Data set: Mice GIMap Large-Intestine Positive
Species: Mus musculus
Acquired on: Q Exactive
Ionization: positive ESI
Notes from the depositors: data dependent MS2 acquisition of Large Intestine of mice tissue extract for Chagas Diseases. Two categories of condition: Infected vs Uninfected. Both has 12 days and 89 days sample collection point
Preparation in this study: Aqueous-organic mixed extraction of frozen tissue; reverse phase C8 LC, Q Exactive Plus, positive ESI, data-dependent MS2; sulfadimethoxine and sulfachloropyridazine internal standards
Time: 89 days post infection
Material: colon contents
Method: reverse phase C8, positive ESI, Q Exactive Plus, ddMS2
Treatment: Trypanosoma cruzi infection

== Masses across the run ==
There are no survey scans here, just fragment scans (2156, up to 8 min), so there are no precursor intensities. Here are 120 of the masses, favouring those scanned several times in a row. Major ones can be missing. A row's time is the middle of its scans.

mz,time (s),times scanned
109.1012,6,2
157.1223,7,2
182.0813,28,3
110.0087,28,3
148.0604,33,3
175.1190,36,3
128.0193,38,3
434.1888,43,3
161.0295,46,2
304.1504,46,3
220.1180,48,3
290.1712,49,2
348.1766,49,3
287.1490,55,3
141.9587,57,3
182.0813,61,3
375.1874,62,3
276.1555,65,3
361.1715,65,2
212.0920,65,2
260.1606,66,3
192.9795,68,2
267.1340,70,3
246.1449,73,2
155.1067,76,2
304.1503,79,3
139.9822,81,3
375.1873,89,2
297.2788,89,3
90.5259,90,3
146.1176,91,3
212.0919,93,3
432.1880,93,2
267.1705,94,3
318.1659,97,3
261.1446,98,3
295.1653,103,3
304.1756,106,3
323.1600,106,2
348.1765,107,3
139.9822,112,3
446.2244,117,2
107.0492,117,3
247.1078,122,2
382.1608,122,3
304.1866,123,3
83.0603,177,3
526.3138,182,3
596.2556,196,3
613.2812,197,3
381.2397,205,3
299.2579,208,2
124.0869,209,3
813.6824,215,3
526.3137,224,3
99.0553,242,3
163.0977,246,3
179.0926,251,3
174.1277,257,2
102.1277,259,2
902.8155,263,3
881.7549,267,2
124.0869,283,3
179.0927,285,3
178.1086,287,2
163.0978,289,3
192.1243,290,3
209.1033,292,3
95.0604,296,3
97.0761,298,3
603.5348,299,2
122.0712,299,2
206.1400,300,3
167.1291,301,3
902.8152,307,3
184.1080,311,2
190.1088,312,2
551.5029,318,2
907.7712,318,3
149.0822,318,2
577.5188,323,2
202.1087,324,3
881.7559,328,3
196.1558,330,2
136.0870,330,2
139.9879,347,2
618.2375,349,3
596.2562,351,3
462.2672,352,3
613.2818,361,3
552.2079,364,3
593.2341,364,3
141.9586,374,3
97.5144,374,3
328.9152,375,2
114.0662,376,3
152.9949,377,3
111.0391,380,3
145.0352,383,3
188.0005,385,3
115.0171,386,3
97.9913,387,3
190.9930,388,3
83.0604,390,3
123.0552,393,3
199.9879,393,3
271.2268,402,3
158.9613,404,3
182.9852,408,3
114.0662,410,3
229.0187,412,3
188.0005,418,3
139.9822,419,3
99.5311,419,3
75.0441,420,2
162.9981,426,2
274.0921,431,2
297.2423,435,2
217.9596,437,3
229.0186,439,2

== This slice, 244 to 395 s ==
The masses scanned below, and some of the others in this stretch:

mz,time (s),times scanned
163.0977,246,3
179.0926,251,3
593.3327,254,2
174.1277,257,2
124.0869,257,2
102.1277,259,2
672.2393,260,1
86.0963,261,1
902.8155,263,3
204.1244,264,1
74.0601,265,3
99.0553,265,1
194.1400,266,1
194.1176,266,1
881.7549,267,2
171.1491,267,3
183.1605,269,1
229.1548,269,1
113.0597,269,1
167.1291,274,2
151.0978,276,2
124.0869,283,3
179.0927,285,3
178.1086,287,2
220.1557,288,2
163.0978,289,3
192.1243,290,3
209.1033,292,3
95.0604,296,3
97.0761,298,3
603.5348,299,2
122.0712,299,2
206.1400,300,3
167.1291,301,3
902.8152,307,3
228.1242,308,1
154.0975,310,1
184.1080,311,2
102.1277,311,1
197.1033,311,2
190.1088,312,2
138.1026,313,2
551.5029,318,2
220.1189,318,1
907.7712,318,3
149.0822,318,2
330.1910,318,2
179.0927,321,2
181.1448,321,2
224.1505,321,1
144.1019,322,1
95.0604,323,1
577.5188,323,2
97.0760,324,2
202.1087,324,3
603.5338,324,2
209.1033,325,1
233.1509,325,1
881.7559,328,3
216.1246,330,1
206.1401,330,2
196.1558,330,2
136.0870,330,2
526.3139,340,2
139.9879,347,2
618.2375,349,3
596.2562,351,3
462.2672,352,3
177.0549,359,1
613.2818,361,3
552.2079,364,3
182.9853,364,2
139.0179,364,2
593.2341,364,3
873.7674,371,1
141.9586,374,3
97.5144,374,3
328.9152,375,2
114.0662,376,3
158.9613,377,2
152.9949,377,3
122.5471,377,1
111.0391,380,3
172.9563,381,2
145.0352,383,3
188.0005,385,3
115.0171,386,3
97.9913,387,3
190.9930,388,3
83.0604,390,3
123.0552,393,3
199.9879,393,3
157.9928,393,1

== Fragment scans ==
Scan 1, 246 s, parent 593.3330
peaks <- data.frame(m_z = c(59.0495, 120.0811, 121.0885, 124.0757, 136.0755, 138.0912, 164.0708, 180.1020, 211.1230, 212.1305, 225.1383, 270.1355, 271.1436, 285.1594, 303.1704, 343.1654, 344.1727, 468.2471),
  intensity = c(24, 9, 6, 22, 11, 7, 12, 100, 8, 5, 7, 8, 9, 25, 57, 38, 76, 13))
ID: Peaks explained: 343.1654 C19H23N2O4+, 303.1704 C17H23N2O3+, 180.1020 C10H14NO2+. [M+H]+ of C33H44N4O6; best candidate, uncertain: Urobilinogen, CCC1=C(C)C(Cc2[nH]c(Cc3[nH]c(CC4NC(=O)C(C)=C4CC)c(C)c3CCC(=O)O)c(CCC(=O)O)c2C)NC1=O. Likely class: Tetrapyrroles and derivatives.
Chance of each structure for C33H44N4O6 [M+H]+:
Urobilinogen, CCC1=C(C)C(Cc2[nH]c(Cc3[nH]c(CC4NC(=O)C(C)=C4CC)c(C)c3CCC(=O)O)c(CCC(=O)O)c2C)NC1=O, p=0.69
CCC1=C(C)C(Cc2[nH]c(Cc3[nH]c(CC4NC(=O)C(CC)=C4C)c(C)c3CCC(=O)O)c(CCC(=O)O)c2C)NC1=O, p=0.06
not listed, p=0.25

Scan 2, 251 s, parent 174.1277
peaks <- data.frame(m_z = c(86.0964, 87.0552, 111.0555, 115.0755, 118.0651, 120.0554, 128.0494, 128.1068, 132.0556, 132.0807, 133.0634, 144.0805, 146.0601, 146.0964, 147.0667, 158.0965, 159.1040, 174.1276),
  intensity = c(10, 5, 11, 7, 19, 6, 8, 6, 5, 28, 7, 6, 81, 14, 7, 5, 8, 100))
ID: Composition C12H16N+; not identified further.

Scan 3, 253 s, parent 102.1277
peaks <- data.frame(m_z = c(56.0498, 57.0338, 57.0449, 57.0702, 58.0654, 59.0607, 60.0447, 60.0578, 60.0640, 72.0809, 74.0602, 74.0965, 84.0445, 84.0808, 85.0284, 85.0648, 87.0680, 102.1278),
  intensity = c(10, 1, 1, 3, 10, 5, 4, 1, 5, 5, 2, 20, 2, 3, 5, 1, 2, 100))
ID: Peaks explained: 74.0965 C4H12N+, 72.0809 C4H10N+, 58.0654 C3H8N+, 57.0702 C4H9+. Composition C6H16N+; not identified further. Likely class: Organonitrogen compounds. May be an in-source fragment.

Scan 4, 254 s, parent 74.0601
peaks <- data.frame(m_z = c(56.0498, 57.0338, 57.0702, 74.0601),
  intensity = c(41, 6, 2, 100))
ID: [M+H]+ of C3H7NO; best candidate, uncertain: Aminoacetone, CC(=O)CN.
Chance of each structure for C3H7NO [M+H]+:
Aminoacetone, CC(=O)CN, p=0.52
not listed, p=0.48

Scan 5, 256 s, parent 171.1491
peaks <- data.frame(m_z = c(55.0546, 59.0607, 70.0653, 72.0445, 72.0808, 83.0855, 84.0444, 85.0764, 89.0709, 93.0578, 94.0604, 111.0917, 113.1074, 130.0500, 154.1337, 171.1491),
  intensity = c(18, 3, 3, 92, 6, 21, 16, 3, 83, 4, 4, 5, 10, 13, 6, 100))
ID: C9H19N2O+; most likely C9H18N2O as [M+H]+. No structure assigned.
Chance of each structure for C9H18N2O [M+H]+:
3-Cyclohexyl-1,1-dimethylurea, CN(C)C(=O)NC1CCCCC1, p=0.27
not listed, p=0.73

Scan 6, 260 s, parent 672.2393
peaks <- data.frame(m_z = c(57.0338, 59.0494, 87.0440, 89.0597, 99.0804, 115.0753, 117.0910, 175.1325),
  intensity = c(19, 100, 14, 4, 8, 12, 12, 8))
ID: Candidate ion formulas, none certain: C32H38N3O13+ 0.10. By mass alone: 117.0910 C6H13O2+, 115.0753 C6H11O2+, 87.0440 C4H7O2+, 59.0494 C3H7O+, 57.0338 C3H5O+.

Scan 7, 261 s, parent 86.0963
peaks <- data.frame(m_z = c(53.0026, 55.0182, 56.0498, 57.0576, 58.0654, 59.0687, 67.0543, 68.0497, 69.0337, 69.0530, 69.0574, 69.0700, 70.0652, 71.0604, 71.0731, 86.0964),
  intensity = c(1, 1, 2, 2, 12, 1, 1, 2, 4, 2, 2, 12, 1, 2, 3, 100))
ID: C5H12N+; most likely C5H11N as [M+H]+. No structure assigned.

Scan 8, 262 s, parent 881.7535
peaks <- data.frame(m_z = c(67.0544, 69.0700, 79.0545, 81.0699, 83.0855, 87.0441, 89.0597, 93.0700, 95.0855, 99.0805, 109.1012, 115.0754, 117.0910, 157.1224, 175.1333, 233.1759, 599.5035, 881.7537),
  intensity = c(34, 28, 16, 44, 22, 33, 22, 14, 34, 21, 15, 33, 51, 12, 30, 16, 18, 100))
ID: C55H102NaO6+; most likely C55H102O6 as [M+Na]+. No structure assigned. This scan alone may not settle the call.

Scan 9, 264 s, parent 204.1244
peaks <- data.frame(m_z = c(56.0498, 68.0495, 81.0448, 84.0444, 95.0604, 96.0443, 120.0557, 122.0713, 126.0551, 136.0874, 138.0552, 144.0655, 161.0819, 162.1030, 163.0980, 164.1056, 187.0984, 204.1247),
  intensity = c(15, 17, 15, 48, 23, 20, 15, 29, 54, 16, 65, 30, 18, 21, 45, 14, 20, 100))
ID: Ion formula probably C10H14N5+. This scan alone may not settle the call.

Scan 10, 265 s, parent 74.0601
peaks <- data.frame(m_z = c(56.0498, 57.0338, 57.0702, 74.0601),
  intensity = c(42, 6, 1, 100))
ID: [M+H]+ of C3H7NO; best candidate, uncertain: Aminoacetone, CC(=O)CN.
Chance of each structure for C3H7NO [M+H]+:
Aminoacetone, CC(=O)CN, p=0.52
not listed, p=0.48

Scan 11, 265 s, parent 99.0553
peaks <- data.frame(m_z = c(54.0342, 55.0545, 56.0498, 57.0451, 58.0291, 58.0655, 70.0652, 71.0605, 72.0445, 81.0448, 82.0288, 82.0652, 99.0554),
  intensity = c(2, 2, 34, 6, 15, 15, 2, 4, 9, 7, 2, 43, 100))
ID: Peaks explained: 81.0448 C4H5N2+, 72.0445 C3H6NO+, 58.0291 C2H4NO+, 56.0498 C3H6N+. Composition C4H7N2O+; not identified further.

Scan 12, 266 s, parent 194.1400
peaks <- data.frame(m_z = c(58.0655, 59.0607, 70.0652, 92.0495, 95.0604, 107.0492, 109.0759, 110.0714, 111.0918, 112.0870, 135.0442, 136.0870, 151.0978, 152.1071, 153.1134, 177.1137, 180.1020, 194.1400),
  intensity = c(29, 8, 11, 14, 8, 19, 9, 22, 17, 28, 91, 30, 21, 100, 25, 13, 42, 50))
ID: Ion formula probably C9H16N5+.

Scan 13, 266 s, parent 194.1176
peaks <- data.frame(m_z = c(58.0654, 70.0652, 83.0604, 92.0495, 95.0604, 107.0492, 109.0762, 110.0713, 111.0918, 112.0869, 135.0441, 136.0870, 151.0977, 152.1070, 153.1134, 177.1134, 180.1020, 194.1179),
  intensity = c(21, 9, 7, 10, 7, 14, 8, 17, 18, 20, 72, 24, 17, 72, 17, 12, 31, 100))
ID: C11H16NO2+; most likely C11H15NO2 as [M+H]+. No structure assigned.

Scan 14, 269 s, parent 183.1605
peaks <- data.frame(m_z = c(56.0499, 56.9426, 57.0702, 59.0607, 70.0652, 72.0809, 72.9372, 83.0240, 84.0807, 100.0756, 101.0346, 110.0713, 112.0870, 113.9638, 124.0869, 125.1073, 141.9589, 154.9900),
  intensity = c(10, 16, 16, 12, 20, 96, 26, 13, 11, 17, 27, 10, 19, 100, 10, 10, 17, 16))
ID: Ion formula probably C9H19N4+.

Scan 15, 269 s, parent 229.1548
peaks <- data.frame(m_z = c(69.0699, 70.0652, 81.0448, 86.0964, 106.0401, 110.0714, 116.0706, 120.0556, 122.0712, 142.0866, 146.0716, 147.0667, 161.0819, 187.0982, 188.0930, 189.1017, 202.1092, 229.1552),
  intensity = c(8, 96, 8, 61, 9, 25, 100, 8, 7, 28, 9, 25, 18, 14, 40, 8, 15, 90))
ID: C11H21N2O3+; most likely C11H20N2O3 as [M+H]+. No structure assigned. Likely class: Carboxylic acids and derivatives.
Chance of each structure for C11H20N2O3 [M+H]+:
H-Ile-Pro-OH, CCC(C)C(N)C(=O)N1CCCC1C(=O)O, p=0.32
Leucylproline, CC(C)CC(N)C(=O)N1CCCC1C(=O)O, p=0.17
not listed, p=0.51

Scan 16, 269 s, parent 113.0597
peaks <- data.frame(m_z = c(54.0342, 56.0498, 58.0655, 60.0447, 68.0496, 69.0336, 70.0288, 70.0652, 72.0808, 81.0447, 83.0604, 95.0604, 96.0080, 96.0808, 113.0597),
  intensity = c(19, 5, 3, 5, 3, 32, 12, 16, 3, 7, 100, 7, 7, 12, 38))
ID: By mass alone: 83.0604 C4H7N2+, 81.0447 C4H5N2+, 70.0288 C3H4NO+, 69.0336 C4H5O+, 54.0342 C3H4N+.

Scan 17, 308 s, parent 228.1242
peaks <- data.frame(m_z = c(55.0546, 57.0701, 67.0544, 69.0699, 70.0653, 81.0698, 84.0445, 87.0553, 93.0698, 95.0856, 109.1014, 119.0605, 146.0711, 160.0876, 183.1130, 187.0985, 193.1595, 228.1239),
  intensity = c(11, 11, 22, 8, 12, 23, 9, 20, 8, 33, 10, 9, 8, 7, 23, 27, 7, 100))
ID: By mass alone: 95.0856 C7H11+, 81.0698 C6H9+, 70.0653 C4H8N+, 67.0544 C5H7+, 55.0546 C4H7+.

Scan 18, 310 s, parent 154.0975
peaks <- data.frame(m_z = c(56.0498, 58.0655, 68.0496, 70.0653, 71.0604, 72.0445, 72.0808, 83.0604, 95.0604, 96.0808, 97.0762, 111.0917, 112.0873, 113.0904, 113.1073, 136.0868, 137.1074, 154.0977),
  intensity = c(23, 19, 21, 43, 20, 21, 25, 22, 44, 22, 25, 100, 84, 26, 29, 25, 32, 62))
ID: Fragments: 112.0873 C5H10N3+, 111.0917 C6H11N2+, 95.0604 C5H7N2+. Composition C7H12N3O+; not identified further.

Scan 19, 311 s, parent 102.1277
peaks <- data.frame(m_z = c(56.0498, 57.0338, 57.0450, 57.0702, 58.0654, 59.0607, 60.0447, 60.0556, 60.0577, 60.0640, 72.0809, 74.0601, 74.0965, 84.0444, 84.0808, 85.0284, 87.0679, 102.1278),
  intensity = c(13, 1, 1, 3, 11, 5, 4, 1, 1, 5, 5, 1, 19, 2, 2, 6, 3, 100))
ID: Composition C6H16N+; not identified further. Likely class: Organonitrogen compounds. May be an in-source fragment.

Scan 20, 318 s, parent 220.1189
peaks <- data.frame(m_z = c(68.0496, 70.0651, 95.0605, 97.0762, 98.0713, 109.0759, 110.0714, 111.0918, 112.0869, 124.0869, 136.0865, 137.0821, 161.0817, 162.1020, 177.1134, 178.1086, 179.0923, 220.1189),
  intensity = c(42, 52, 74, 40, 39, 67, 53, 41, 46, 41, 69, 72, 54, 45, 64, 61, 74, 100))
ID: Ion formula probably C10H14N5O+.

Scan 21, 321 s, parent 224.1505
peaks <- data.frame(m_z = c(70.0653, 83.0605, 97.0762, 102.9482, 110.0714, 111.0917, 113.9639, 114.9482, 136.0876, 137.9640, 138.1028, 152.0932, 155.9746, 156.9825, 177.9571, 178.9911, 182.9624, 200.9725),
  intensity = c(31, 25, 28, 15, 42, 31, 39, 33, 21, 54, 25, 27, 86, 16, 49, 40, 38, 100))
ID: Ion formula probably C10H18N5O+. This ion alone may not settle the call. Much of the strong signal is not assigned to this ion.

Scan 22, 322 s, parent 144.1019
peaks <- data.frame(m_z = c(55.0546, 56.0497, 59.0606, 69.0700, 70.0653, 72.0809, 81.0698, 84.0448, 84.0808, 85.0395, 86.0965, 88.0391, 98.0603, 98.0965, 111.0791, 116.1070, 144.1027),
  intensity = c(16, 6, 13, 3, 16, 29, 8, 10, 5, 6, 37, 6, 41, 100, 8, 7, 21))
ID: Composition C7H14NO2+; not identified further.

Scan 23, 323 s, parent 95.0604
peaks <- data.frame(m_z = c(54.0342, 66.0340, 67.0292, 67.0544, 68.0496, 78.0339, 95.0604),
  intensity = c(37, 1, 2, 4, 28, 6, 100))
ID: Composition C5H7N2+; not identified further. Likely class: Organonitrogen compounds.

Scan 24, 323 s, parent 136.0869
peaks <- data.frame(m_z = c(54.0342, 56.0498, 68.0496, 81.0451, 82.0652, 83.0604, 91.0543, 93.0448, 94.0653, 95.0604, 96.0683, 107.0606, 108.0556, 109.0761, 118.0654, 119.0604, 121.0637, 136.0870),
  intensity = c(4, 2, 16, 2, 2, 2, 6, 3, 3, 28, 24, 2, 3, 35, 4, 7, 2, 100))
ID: Composition C7H10N3+; not identified further.

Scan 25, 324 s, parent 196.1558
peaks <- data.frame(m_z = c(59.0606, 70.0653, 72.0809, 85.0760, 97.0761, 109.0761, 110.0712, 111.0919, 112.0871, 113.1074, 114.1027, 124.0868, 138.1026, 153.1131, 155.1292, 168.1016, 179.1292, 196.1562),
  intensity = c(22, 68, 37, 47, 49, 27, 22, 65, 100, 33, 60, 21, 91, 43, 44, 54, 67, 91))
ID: Composition C9H18N5+; not identified further.

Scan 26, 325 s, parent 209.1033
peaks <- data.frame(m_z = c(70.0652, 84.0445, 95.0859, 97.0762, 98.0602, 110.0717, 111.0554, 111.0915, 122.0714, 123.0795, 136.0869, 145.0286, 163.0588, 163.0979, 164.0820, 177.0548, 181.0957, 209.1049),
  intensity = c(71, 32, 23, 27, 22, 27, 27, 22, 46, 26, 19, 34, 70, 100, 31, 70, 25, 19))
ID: Assigned ions: 164.0820 C8H10N3O+, 163.0979 C8H11N4+, 122.0714 C6H8N3+, 111.0554 C5H7N2O+, 84.0445 C4H6NO+, 70.0652 C4H8N+. Composition C9H13N4O2+; not identified further.

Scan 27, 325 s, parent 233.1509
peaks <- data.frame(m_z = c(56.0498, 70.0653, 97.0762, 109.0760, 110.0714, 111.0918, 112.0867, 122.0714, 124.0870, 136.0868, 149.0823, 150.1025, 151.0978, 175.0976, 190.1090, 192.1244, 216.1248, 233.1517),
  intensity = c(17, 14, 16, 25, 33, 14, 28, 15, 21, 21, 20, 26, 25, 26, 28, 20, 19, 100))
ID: Composition C11H17N6+; not identified further. This ion alone may not settle the call.

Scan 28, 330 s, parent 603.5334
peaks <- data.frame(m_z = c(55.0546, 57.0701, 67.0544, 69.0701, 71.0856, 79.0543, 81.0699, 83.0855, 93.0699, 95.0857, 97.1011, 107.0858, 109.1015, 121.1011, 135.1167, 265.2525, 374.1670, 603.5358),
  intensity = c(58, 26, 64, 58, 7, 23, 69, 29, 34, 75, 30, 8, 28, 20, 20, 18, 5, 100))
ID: Peaks explained: 95.0857 C7H11+, 81.0699 C6H9+. C39H71O4+; most likely C39H72O5 as [M+H-H2O]+. No structure assigned. Likely class: Glycerolipids.

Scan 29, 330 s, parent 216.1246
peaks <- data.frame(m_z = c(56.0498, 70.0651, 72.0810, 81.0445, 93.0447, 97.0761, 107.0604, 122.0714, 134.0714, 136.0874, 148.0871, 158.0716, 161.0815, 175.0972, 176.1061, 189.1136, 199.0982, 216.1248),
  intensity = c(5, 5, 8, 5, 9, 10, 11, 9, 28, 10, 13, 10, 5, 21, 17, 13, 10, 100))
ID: Composition C11H14N5+; not identified further.

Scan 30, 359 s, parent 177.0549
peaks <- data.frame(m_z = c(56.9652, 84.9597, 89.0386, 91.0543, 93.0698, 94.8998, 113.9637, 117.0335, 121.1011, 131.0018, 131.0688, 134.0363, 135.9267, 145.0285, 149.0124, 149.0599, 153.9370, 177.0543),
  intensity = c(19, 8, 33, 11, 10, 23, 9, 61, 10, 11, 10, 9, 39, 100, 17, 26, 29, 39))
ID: Fragment formulas: 145.0285 C9H5O2+, 117.0335 C8H5O+. C10H9O3+; most likely C10H8O3 as [M+H]+. No structure assigned.

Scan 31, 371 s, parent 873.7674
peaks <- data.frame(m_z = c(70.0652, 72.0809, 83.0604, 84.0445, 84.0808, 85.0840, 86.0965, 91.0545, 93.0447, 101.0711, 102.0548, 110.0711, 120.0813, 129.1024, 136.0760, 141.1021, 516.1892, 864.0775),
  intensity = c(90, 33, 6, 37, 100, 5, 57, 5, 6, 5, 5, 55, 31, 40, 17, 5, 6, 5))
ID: By mass alone: 129.1024 C6H13N2O+, 110.0711 C5H8N3+, 86.0965 C5H12N+, 84.0808 C5H10N+, 70.0652 C4H8N+.

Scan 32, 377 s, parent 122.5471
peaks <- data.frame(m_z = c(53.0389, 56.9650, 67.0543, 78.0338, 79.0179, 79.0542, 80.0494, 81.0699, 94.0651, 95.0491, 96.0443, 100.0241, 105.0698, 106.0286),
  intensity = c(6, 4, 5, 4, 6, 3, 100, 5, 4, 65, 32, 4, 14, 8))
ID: No annotation.

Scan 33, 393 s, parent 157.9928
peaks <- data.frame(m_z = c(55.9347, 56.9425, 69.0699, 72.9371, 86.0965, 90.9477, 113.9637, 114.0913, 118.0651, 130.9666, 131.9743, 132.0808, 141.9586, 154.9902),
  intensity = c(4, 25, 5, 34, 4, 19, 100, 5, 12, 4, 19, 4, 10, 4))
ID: Likely inorganic or metal-containing ion.

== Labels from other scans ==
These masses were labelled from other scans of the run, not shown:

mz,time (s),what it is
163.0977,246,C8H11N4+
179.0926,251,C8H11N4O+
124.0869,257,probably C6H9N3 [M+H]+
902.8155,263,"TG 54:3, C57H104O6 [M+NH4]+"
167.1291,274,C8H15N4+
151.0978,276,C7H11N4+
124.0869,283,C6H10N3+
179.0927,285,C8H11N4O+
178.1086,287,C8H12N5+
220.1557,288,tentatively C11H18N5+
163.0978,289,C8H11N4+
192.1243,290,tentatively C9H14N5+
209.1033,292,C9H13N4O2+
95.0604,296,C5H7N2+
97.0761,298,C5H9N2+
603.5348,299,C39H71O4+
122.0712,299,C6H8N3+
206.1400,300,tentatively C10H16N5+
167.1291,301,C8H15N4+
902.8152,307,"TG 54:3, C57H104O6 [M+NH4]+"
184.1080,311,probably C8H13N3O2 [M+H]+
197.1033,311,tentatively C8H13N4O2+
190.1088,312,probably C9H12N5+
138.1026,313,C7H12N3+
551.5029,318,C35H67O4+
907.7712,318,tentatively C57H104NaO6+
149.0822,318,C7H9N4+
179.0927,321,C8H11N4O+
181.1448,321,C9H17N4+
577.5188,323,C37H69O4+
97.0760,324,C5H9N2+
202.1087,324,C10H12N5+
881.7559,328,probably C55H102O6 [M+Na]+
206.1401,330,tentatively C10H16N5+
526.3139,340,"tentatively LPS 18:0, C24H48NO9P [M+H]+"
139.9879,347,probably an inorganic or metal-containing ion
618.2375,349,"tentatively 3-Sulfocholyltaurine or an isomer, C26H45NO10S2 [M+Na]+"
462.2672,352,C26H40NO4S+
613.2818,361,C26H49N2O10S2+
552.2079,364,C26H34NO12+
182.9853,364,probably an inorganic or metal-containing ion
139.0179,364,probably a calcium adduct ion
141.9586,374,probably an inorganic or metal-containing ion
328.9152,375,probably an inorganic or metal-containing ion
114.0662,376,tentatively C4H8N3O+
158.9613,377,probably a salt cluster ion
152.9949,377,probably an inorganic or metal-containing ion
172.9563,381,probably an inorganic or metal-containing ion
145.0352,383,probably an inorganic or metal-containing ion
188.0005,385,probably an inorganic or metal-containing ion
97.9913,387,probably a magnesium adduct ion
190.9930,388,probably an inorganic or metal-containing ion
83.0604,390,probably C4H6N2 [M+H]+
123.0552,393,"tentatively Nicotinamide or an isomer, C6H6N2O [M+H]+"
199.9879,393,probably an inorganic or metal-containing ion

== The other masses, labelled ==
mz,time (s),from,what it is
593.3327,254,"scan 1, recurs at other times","tentatively Urobilinogen, C33H44N4O6 [M+H]+ (perhaps background, or a peak's tail)"
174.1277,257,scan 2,probably C12H16N+
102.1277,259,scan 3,C6H16N+
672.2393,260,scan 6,unlabelled
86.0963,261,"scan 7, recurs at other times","probably C5H11N [M+H]+ (perhaps background, or a peak's tail)"
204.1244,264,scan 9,tentatively C10H14N5+
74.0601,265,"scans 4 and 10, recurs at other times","tentatively Aminoacetone, C3H7NO [M+H]+ (perhaps background, or a peak's tail)"
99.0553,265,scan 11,C4H7N2O+
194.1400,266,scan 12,tentatively C9H16N5+
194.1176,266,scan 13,probably C11H15NO2 [M+H]+
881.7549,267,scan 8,probably C55H102O6 [M+Na]+
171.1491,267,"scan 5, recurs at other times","probably C9H18N2O [M+H]+ (perhaps background, or a peak's tail)"
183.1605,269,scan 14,tentatively C9H19N4+
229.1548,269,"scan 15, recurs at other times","probably C11H20N2O3 [M+H]+ (perhaps background, or a peak's tail)"
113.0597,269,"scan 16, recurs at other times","unlabelled (perhaps background, or a peak's tail)"
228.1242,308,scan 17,unlabelled
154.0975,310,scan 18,C7H12N3O+
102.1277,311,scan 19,C6H16N+
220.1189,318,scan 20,tentatively C10H14N5O+
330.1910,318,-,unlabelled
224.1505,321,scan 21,tentatively C10H18N5O+ (the spectrum may be mixed)
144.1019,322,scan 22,C7H14NO2+
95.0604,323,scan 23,C5H7N2+
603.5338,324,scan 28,probably C39H72O5 [M+H-H2O]+
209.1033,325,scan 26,C9H13N4O2+
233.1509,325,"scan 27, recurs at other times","probably C11H17N6+ (perhaps background, or a peak's tail)"
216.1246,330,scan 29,C11H14N5+
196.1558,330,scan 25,C9H18N5+
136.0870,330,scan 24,C7H10N3+
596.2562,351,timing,probably [M+H]+ of the molecule that gives 618.2375 (tentatively 3-Sulfocholyltaurine or an isomer)
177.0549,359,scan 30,probably C10H8O3 [M+H]+
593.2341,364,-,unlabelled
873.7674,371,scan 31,unlabelled
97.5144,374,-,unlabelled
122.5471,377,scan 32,unlabelled
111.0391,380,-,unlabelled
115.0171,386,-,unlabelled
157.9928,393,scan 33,probably an inorganic or metal-containing ion

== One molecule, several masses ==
- At 349 s, 2 masses probably come from one molecule, tentatively 3-Sulfocholyltaurine or an isomer (C26H45NO10S2): 618.2375 [M+Na]+ and 596.2562 [M+H]+.